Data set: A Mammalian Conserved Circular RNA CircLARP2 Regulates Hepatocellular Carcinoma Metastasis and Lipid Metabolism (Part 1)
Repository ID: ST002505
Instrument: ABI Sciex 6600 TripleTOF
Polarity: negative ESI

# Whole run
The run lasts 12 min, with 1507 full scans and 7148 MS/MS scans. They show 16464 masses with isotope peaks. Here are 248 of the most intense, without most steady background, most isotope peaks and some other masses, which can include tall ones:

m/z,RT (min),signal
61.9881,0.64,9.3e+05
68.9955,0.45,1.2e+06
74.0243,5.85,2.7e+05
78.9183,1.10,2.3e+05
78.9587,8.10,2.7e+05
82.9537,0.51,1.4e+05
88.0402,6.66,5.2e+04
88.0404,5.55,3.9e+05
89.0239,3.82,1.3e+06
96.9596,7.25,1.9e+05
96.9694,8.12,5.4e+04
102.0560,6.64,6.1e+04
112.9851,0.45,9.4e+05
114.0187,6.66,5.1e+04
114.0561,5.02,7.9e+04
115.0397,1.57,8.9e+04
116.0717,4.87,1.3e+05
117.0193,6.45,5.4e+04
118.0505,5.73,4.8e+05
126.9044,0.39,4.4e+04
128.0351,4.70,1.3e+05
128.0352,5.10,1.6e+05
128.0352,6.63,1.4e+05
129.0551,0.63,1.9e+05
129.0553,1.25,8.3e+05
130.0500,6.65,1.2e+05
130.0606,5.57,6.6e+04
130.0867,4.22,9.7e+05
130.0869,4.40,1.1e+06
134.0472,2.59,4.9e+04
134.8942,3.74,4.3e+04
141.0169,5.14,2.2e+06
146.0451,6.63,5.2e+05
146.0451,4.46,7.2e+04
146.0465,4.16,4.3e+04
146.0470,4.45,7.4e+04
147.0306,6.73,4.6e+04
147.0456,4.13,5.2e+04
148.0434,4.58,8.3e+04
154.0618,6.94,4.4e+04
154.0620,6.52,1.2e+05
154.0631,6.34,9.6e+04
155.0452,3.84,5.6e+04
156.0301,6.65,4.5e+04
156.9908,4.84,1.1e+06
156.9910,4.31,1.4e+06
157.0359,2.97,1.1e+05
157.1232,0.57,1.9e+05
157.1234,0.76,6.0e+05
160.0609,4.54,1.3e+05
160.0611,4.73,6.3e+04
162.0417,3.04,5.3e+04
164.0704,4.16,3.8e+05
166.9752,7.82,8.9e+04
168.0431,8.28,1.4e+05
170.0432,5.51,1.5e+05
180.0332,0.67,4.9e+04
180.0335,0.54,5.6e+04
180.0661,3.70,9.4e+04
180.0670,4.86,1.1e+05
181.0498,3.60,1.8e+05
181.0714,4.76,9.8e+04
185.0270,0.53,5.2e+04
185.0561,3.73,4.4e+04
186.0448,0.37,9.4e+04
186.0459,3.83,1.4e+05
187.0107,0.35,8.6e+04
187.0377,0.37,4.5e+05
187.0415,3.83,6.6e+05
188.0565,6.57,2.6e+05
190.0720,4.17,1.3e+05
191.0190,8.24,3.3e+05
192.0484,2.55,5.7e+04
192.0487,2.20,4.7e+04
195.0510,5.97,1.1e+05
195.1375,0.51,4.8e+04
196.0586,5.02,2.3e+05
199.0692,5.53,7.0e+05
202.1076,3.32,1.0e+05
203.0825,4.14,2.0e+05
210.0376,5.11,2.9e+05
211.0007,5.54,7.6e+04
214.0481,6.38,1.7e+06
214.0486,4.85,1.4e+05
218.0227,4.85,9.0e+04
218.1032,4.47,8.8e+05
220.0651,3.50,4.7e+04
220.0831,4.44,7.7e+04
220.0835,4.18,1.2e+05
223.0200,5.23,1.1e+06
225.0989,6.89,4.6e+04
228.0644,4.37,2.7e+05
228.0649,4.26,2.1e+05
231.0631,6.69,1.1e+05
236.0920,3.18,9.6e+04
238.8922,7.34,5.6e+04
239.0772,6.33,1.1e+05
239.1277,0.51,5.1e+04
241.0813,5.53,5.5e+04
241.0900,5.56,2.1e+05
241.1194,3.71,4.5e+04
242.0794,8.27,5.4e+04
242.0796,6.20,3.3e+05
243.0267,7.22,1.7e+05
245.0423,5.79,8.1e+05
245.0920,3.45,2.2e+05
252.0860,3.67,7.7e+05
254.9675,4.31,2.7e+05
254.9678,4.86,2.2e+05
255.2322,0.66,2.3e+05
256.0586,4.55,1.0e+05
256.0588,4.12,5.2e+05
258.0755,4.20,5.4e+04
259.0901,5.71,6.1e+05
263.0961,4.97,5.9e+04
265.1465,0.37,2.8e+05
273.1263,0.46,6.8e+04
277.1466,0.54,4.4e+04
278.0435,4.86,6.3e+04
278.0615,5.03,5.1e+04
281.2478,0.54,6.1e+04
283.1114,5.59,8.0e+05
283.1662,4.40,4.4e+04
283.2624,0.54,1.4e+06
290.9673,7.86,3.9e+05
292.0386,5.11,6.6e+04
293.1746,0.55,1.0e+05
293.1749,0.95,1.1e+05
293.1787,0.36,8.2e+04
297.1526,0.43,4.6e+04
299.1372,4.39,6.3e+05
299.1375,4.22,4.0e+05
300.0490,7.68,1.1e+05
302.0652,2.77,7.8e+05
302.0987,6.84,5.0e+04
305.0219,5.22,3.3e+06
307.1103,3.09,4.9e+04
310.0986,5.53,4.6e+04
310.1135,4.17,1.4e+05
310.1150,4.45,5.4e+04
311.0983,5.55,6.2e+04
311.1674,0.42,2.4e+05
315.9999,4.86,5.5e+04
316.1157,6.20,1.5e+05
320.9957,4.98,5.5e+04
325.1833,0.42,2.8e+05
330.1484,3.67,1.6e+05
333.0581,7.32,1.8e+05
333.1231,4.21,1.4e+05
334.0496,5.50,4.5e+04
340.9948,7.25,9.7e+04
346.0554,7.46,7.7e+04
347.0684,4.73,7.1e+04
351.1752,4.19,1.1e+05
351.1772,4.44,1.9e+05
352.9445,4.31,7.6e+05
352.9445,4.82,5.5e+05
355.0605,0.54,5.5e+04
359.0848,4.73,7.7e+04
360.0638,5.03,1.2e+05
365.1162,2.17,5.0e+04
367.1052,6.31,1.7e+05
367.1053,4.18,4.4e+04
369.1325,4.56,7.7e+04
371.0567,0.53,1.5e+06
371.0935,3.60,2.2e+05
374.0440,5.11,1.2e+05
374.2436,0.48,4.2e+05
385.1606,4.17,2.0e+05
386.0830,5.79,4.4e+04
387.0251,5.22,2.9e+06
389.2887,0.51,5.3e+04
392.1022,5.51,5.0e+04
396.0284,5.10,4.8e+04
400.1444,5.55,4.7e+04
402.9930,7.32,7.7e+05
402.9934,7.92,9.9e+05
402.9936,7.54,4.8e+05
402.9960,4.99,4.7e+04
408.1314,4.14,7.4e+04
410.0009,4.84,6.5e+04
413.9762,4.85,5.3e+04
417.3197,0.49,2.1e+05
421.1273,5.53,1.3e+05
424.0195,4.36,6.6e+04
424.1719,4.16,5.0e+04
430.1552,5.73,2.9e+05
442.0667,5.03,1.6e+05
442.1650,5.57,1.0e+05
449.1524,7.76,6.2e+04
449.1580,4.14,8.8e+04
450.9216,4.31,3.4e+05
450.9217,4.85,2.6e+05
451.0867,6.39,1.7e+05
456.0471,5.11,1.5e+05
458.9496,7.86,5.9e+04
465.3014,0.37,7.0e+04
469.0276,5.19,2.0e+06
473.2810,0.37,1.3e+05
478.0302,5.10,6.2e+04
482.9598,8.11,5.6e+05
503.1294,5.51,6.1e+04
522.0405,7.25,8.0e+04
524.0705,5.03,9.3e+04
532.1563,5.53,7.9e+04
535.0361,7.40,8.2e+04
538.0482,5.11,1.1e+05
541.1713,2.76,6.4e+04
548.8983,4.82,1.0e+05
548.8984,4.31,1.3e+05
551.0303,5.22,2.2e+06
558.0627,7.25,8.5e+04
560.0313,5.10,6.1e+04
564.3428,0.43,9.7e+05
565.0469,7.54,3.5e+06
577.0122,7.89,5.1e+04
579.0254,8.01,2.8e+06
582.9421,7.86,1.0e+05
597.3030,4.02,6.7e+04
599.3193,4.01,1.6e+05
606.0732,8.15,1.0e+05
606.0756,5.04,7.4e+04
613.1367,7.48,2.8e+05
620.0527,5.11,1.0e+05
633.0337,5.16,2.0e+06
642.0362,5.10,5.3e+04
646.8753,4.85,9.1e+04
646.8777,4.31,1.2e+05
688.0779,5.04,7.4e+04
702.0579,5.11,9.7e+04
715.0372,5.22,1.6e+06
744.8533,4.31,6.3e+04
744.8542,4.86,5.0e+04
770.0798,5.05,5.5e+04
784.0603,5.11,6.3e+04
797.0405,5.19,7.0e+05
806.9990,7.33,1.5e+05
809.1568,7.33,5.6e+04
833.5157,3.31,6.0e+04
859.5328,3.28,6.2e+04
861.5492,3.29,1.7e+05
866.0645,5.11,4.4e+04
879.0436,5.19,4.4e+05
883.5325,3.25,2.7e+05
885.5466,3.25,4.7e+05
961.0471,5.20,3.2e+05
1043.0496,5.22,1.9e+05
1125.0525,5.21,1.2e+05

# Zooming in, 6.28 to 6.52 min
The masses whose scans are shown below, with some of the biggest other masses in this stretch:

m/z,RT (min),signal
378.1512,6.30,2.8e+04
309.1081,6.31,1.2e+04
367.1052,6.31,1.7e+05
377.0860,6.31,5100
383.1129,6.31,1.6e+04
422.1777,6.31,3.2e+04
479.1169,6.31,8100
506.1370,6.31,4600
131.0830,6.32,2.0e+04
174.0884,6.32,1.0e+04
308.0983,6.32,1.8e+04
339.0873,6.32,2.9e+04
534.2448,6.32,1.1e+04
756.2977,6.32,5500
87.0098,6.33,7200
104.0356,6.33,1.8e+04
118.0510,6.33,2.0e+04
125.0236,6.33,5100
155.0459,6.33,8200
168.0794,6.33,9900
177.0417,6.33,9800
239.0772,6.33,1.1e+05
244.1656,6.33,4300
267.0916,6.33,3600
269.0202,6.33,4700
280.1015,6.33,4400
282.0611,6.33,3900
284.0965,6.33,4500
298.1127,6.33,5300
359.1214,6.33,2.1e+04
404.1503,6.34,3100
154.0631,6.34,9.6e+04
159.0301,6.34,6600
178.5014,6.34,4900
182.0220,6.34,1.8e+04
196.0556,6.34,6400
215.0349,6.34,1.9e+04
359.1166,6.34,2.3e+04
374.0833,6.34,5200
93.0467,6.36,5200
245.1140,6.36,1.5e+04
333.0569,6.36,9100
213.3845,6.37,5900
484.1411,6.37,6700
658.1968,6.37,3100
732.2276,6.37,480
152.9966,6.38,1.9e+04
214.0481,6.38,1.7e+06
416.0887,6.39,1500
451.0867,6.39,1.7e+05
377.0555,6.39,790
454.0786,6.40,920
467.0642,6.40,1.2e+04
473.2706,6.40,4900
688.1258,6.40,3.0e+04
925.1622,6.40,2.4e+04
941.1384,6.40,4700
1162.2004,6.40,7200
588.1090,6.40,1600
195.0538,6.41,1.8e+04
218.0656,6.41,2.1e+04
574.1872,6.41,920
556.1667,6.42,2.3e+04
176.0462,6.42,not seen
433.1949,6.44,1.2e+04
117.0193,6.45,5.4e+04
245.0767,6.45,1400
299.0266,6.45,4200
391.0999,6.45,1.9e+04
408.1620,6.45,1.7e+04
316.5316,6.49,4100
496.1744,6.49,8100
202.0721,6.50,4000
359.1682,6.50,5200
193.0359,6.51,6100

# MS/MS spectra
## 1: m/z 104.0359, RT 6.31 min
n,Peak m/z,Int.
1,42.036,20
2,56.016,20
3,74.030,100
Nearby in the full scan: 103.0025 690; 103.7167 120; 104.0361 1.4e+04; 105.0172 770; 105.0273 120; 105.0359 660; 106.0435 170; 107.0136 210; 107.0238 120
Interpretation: The ion is C3H6NO3-. This scan alone may not settle the call. Much of the strong signal is not assigned to this ion.

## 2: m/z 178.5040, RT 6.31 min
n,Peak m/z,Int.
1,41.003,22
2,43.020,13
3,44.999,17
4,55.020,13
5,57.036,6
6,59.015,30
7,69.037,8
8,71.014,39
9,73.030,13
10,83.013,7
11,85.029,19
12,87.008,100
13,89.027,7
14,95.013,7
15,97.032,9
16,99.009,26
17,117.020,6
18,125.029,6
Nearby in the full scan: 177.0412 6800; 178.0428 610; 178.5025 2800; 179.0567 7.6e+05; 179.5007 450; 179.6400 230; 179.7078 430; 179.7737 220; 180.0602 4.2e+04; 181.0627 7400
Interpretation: No formula scored well. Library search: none. The spectrum may be mixed.

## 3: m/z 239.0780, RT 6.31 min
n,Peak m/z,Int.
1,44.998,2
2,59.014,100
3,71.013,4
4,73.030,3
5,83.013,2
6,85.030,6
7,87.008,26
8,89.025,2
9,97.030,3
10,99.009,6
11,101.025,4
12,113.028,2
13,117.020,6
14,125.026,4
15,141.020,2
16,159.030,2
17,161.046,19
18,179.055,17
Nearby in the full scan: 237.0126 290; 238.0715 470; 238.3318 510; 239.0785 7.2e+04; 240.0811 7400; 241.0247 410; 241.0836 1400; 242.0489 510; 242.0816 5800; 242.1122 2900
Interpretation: [M+CH3COO]- of C6H12O6; probably myo-Inositol, OC1C(O)C(O)C(O)C(O)C1O or a near isomer. Confidence 0.71. Likely class: Organooxygen compounds.
Peaks:
59.014 C2H3O2-
71.013 C3H3O2-
85.030 C4H5O2-
87.008 C3H3O3-
99.009 C4H3O3-
117.020 C4H5O4-
161.046 C6H9O5-
179.055 C6H11O6-

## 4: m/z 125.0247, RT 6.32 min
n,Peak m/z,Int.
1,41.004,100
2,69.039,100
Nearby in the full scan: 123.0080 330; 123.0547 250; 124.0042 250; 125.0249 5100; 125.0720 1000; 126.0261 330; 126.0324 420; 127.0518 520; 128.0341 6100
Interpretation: The ion is C6H5O3-. This scan alone may not settle the call. Confidence 0.98.
Peaks:
41.004 C2HO-

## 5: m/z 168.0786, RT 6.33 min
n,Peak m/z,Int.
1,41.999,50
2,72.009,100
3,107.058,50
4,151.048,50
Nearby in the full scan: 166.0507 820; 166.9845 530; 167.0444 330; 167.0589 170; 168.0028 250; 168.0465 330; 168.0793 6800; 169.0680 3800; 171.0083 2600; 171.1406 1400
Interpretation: [M-H]- of C7H11N3O2; best candidate, uncertain: 1-Methyl-L-histidine, Cn1cnc(CC(N)C(=O)O)c1. Confidence 0.56. Likely class: Carboxylic acids and derivatives.
Possible structures for C7H11N3O2 [M-H]- (probability):
1-Methyl-L-histidine, Cn1cnc(CC(N)C(=O)O)c1 (56%)
3-methylhistidine, Cn1cncc1CC(N)C(=O)O (21%)
2-amino-3-(4-methylimidazol-4-yl)propanoic acid, CC1(CC(N)C(=O)O)C=NC=N1 (5%)
2-amino-3-(1,2-dihydropyrazin-6-yl)propanoic acid, NC(CC1=CN=CCN1)C(=O)O (3%)
something else (15%)
Peaks:
41.999 CNO-
72.009 C2H2NO2-

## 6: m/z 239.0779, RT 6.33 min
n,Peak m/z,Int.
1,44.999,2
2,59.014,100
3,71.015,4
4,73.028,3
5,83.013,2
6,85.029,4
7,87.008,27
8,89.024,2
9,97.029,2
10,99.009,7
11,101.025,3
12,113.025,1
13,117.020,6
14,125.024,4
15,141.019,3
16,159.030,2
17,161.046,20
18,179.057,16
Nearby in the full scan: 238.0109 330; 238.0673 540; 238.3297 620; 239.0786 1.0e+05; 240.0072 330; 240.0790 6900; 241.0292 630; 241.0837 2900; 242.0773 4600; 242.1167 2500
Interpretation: [M+CH3COO]- of C6H12O6; probably myo-Inositol, OC1C(O)C(O)C(O)C(O)C1O or a near isomer. Confidence 0.71. Likely class: Organooxygen compounds.
Peaks:
59.014 C2H3O2-
71.015 C3H3O2-
85.029 C4H5O2-
87.008 C3H3O3-
99.009 C4H3O3-
117.020 C4H5O4-
161.046 C6H9O5-
179.057 C6H11O6-

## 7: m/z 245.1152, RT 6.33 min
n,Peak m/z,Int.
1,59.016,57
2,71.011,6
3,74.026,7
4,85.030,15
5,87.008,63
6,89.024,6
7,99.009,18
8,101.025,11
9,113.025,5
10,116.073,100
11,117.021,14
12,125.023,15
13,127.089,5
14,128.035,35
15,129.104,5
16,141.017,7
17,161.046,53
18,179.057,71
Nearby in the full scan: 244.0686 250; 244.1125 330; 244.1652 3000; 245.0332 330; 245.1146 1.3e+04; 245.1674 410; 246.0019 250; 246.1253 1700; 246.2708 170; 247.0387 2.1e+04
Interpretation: The ion is C10H17N2O5-. Confidence 1.00. Likely class: Carboxylic acids and derivatives.
Peaks:
74.026 C2H4NO2-
85.030 C4H5O2-
87.008 C3H3O3-
89.024 C3H5O3-
99.009 C4H3O3-
101.025 C4H5O3-
113.025 C5H5O3-
116.073 C5H10NO2-
125.023 C6H5O3-
127.089 C6H11N2O-
128.035 C5H6NO3-
129.104 C6H13N2O-
161.046 C6H9O5-

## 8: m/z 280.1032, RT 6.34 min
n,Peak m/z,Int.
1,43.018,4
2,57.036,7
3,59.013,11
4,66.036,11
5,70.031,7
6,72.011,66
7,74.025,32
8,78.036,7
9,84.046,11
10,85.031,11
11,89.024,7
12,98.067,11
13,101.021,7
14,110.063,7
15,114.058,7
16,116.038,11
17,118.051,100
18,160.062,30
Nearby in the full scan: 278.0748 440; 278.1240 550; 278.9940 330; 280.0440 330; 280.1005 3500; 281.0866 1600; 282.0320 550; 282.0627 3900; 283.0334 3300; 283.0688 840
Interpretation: Tentative composition C10H18NO8-. Confidence 0.59.
Possible structures for C10H19NO8 [M-H]- (probability):
CC(O)C(NC1OC(CO)C(O)C(O)C1O)C(=O)O (10%)
CC(OCC1OC(O)C(O)C(O)C1O)C(N)C(=O)O (7%)
CC(O)C(NC1(CO)OC(CO)C(O)C1O)C(=O)O (6%)
something else (77%)
Peaks:
57.036 C3H5O-
59.013 C2H3O2-
66.036 C4H4N-
70.031 C3H4NO-
74.025 C2H4NO2-
78.036 C5H4N-
84.046 C4H6NO-
89.024 C3H5O3-
110.063 C6H8NO-
118.051 C4H8NO3-
160.062 C6H10NO4-

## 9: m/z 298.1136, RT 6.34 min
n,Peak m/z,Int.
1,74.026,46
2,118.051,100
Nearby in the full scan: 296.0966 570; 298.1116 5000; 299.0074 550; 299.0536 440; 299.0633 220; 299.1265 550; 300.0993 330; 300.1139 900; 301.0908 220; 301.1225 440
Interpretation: Likely formula C9H19NO7 ([M+HCOO]-, ion C10H20NO9-). Confidence 0.75.
Possible structures for C9H19NO7 [M+HCOO]- (probability):
CC(O)C(N)C(=O)OCC(O)C(O)C(O)CO (in silico) (16%)
something else (84%)
Peaks:
74.026 C2H4NO2-
118.051 C4H8NO3-

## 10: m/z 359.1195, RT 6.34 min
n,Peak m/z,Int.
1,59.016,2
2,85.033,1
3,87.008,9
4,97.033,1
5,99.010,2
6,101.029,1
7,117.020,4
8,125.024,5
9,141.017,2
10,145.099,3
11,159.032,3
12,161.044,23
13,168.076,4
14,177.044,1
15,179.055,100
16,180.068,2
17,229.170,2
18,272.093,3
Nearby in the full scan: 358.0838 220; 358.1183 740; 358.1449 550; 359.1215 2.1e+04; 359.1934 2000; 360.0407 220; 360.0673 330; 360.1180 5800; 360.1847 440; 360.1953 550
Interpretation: Appears at about the same time as scan 3, and the two masses fit one molecule, C6H12O6, as [M+CH3COO]- there and [2M-H]- here. That would make the ion C12H23O12-.
Peaks:
87.008 C3H3O3-
117.020 C4H5O4-
125.024 C6H5O3-
161.044 C6H9O5-
179.055 C6H11O6-

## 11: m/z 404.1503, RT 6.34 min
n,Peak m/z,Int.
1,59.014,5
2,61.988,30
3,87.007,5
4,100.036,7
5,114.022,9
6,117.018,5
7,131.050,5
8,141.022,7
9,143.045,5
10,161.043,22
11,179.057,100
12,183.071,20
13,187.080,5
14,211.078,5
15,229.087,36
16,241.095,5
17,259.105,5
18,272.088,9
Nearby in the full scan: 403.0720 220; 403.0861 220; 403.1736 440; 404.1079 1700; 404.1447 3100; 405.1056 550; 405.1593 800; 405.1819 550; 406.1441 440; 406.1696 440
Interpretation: Fragments with one fitting formula: 87.007 C3H3O3-, 59.014 C2H3O2-. Candidate ion formulas, none certain: C16H26N3O7S- 0.10. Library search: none.

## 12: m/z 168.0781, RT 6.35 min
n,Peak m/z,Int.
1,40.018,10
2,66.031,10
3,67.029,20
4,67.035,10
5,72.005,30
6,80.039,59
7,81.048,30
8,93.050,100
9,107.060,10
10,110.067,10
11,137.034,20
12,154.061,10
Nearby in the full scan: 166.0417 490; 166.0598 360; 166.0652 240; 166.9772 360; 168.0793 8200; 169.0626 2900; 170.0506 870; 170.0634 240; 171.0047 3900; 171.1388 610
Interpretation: Likely formula C7H11N3O2 ([M-H]-, ion C7H10N3O2-). Much of the strong signal is not assigned to this ion.

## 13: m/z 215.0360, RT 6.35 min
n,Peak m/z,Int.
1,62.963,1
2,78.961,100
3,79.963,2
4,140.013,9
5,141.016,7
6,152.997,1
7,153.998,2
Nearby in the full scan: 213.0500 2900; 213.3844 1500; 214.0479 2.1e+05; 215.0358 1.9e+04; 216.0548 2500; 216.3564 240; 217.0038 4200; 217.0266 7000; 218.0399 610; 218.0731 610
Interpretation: Candidate ion formulas, none certain: C7H8ClN4O2- 0.09. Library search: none.

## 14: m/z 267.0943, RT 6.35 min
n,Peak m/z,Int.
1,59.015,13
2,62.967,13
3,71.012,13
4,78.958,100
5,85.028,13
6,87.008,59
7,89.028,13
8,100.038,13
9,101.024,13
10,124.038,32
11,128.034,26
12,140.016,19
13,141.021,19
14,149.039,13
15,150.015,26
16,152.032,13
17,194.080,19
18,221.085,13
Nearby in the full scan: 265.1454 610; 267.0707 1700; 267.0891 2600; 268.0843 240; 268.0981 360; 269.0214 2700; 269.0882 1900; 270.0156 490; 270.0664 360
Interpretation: Likely formula C10H18N2O5 ([M+Na-2H]-, ion C10H16N2NaO5-). Another ion of the same compound would help confirm this. Confidence 0.73.
Peaks:
59.015 C2H3O2-
71.012 CH4NaO2-
85.028 C2H6NaO2-
87.008 C3H3O3-
100.038 C2H7NNaO2-
101.024 C4H5O3-
124.038 C4H7NNaO2-
141.021 C6H5O4-
152.032 C5H7NNaO3-

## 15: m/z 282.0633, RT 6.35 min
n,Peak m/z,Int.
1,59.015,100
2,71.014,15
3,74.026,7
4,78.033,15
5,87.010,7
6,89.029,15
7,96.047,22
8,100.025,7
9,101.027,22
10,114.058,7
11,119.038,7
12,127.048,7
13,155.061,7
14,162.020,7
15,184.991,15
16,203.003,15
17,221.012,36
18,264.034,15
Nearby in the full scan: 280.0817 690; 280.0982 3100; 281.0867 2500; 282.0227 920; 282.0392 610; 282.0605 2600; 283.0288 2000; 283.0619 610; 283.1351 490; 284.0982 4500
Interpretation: Fragments with one fitting formula: 87.010 C3H3O3-, 74.026 C2H4NO2-, 71.014 C3H3O2-, 59.015 C2H3O2-. No formula scored well. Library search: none.

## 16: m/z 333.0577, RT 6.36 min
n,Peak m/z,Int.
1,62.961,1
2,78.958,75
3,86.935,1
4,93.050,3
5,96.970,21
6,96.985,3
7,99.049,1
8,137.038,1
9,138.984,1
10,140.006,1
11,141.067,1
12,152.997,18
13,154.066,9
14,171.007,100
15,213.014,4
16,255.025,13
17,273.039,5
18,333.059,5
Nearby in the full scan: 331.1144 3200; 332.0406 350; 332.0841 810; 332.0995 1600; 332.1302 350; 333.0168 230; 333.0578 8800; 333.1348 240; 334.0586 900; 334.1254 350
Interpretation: Likely formula C9H19O11P ([M-H]-, ion C9H18O11P-). Confidence 0.92.
Possible structures for C9H19O11P [M-H]- (probability):
Glycerylphosphoinositol, O=P(O)(OCC(O)CO)OC1C(O)C(O)C(O)C(O)C1O (10%)
O=P(O)(OCC(O)CO)OC1OC(CO)C(O)C(O)C1O (3%)
something else (87%)
Peaks:
78.958 O3P-
96.970 H2O4P-
152.997 C3H6O5P-
171.007 C3H8O6P-
255.025 C7H12O8P-
273.039 C7H14O9P-
333.059 C9H18O11P- precursor

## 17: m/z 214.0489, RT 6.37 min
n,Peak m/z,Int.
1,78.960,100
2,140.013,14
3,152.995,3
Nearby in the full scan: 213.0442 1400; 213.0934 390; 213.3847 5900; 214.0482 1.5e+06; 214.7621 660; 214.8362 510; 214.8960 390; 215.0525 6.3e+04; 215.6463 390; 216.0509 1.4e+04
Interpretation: The ion is C5H13NO6P-. Confidence 1.00. Likely class: Glycerophospholipids.
Peaks:
78.960 O3P-
140.013 C2H7NO4P-

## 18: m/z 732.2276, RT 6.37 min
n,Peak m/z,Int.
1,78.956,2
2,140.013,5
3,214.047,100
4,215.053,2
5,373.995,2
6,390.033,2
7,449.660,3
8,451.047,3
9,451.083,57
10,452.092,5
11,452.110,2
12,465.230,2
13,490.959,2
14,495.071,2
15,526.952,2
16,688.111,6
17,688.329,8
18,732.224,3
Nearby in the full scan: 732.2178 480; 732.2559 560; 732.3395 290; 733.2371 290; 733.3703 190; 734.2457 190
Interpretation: Candidate ion formulas, none certain: C38H38NO14- 0.24. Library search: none.

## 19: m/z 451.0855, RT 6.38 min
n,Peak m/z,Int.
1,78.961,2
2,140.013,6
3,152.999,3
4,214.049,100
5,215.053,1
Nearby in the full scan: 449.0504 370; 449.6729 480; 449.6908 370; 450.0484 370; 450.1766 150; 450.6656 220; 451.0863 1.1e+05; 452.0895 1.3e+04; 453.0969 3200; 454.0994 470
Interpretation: Tentative composition C10H26N2NaO12P2-. Another ion of the same compound would help confirm this. Confidence 0.74.

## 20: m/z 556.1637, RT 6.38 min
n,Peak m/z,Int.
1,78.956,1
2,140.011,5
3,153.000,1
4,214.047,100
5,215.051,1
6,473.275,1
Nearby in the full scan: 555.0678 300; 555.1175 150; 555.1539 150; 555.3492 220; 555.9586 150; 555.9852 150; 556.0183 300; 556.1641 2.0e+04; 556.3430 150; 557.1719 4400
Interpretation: Candidate ion formulas, none certain: C28H30NO9S- 0.17. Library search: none.

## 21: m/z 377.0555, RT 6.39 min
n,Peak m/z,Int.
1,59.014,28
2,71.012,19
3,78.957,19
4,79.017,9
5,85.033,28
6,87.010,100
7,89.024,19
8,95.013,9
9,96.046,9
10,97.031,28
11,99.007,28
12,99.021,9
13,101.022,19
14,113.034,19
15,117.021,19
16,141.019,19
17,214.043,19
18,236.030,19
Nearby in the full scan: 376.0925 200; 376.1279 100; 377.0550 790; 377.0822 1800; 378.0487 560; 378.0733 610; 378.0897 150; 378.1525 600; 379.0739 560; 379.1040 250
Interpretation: Fragments with one fitting formula: 113.034 C4H5N2O2-, 89.024 C3H5O3-, 87.010 C3H3O3-, 59.014 C2H3O2-. Candidate ion formulas, none certain: C16H14FN4O2S2- 0.13. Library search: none. The spectrum may be mixed.

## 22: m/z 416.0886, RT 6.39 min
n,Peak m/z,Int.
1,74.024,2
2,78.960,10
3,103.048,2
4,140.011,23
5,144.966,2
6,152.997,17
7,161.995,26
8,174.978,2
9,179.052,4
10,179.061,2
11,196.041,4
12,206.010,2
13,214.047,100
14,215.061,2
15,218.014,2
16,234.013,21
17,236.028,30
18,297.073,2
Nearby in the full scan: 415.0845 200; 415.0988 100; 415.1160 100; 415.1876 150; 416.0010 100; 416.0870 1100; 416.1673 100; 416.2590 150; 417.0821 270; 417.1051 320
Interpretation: Precursor loses C6H12O6 to 236.028. Candidate ion formulas, none certain: C19H18ClF3NO4- 0.40; C20H19NO7P- 0.17. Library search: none.

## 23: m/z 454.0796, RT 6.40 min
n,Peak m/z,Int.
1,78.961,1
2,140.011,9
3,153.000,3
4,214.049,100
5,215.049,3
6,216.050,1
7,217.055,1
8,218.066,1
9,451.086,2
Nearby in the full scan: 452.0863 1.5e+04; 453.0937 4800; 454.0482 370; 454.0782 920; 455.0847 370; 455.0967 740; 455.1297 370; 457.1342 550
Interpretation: Candidate ion formulas, none certain: C19H20NO10S- 0.14. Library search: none.

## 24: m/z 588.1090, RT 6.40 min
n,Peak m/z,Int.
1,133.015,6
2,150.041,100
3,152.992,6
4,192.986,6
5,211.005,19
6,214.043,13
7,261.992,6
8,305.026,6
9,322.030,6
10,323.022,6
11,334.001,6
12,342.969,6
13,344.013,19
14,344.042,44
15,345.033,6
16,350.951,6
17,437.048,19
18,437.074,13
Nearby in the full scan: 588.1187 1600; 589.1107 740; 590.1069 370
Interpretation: Candidate ion formulas, none certain: C18H27N3O17P- 0.20. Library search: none.

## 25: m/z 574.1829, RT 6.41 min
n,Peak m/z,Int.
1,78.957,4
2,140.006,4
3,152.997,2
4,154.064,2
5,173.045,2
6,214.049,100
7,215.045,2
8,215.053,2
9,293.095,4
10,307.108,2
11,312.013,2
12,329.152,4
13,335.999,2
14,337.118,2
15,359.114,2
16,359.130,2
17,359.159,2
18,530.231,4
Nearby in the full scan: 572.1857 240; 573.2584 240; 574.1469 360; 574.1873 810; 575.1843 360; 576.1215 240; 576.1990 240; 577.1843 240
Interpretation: Candidate ion formulas, none certain: C30H28N3O9- 0.09. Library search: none.

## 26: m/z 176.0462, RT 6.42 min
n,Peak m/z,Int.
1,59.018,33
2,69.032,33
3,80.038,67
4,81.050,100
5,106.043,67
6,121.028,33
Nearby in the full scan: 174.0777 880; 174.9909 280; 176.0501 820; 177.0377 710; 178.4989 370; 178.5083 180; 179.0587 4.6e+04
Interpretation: Tentative composition C6H7N3NaO2-. Another ion of the same compound would help confirm this. Much of the strong signal is not assigned to this ion.

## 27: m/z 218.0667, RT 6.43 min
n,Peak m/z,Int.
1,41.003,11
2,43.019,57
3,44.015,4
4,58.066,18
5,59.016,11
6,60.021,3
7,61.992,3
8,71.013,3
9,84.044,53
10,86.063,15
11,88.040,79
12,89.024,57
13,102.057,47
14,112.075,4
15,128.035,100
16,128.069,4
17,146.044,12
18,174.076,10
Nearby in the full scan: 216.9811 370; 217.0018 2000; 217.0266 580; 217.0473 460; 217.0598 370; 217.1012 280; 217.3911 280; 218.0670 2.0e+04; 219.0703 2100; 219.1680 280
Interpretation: The ion is C8H12NO6-. Confidence 1.00. Likely class: Carboxylic acids and derivatives.
Peaks:
41.003 C2HO-
43.019 C2H3O-
44.015 CH2NO-
58.066 C3H8N-
84.044 C4H6NO-
88.040 C3H6NO2-
89.024 C3H5O3-
102.057 C4H8NO2-
112.075 C6H10NO-
128.035 C5H6NO3-
174.076 C7H12NO4-

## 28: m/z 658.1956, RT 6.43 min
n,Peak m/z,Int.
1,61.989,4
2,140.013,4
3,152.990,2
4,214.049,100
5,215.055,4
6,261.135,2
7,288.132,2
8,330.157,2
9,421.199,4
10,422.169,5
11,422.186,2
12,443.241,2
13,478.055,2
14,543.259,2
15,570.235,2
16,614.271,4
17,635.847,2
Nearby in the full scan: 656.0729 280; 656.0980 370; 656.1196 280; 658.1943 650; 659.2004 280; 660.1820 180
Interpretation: Candidate ion formulas, none certain: C35H32NO12- 0.34; C28H36NO17- 0.21. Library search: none.

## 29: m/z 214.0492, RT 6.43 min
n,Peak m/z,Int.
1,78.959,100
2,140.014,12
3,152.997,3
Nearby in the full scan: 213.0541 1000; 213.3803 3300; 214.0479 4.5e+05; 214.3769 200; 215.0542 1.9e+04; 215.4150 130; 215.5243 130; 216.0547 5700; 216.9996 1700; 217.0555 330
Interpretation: The ion is C5H13NO6P-. Confidence 1.00. Likely class: Glycerophospholipids.
Peaks:
78.959 O3P-

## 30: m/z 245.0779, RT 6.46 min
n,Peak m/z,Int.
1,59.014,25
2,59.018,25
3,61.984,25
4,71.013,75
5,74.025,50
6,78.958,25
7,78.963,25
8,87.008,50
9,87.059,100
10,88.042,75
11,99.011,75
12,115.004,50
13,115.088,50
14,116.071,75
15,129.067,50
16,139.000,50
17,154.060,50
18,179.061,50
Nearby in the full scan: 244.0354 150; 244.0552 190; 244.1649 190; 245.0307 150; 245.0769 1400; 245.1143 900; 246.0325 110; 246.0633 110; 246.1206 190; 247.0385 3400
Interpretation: Tentative composition C9H13N2O6-. Confidence 0.79.
Peaks:
59.014 C2H3O2-
71.013 C3H3O2-
74.025 C2H4NO2-
87.008 C3H3O3-
88.042 C3H6NO2-
115.004 C4H3O4-
115.088 C5H11N2O-
116.071 C5H10NO2-
129.067 C5H9N2O2-

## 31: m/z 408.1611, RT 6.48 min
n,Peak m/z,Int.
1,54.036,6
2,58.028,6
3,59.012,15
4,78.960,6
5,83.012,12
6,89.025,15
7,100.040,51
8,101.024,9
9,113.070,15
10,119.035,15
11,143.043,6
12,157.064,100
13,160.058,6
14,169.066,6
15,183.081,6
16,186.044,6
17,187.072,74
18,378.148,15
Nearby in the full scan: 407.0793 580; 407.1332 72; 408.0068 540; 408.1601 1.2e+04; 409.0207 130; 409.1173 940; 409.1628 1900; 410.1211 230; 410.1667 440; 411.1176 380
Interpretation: Precursor loses CH2O to 378.148. Fragments with one fitting formula: 58.028 C2H4NO-, 54.036 C3H4N-. No formula scored well. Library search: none.

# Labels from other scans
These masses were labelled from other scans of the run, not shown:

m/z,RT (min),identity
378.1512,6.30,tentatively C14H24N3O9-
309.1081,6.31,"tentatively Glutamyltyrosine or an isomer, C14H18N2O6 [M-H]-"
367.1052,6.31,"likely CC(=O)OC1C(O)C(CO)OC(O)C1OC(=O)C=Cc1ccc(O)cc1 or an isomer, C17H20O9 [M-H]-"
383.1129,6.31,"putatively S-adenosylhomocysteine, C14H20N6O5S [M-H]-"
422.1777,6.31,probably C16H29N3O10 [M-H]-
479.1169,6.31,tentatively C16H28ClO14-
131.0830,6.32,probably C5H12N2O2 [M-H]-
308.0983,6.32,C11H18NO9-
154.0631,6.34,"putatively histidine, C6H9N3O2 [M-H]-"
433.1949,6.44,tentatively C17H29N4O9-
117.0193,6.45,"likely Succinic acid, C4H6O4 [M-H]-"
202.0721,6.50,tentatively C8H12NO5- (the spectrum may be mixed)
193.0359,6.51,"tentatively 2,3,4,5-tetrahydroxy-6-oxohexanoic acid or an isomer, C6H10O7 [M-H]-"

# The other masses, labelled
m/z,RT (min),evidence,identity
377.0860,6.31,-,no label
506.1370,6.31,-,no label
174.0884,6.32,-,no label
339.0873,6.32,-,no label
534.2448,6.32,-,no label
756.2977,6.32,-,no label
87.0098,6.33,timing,probably an in-source fragment of the molecule that gives 239.0772 (likely myo-Inositol or an isomer)
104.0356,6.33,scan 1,probably C3H6NO3- (the spectrum may be mixed)
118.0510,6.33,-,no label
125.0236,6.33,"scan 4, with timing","C6H5O3-, probably an in-source fragment of the molecule that gives 245.1140 (C10H17N2O5-)"
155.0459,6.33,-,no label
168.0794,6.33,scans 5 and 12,"tentatively 1-Methyl-L-histidine, C7H11N3O2 [M-H]-"
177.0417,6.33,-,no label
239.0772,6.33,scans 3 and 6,"likely myo-Inositol or an isomer, C6H12O6 [M+CH3COO]-"
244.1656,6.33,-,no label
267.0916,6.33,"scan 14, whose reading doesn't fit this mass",no label
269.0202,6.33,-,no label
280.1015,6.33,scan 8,tentatively C10H18NO8-
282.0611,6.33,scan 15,no label
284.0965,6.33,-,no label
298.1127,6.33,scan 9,probably C9H19NO7 [M+HCOO]-
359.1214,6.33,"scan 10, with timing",probably [2M-H]- of the molecule that gives 239.0772 (likely myo-Inositol or an isomer)
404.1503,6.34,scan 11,no label
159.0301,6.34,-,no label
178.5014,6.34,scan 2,no label
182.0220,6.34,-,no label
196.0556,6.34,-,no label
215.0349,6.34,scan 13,no label
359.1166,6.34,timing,probably [2M-H]- of the molecule that gives 239.0772 (likely myo-Inositol or an isomer)
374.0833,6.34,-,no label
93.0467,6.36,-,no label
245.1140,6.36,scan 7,C10H17N2O5-
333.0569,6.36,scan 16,probably C9H19O11P [M-H]-
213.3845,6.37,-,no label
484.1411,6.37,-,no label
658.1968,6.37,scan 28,no label
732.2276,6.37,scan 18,no label
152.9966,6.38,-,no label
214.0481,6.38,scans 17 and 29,C5H13NO6P-
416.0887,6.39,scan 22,no label
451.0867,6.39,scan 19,tentatively C10H26N2NaO12P2-
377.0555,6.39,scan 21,no label
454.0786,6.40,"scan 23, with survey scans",probably an isotope peak of 451.0867
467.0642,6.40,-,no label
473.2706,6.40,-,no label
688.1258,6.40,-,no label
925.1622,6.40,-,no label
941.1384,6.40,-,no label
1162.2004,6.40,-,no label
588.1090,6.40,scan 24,no label
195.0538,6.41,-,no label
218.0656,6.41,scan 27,C8H12NO6-
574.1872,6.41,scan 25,no label
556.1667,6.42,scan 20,no label
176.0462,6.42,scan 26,"tentatively C6H7N3NaO2- (the spectrum may be mixed) (not in the survey scan, so doubtful)"
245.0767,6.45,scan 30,tentatively C9H13N2O6-
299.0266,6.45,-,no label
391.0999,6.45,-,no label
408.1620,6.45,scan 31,no label
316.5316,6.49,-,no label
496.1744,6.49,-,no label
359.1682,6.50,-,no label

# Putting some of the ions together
- At 6.33 min, 4 masses probably come from one molecule, likely myo-Inositol or an isomer (C6H12O6): 239.0772 [M+CH3COO]-, 359.1166 [2M-H]-, 359.1214 [2M-H]- and 87.0098 fragment.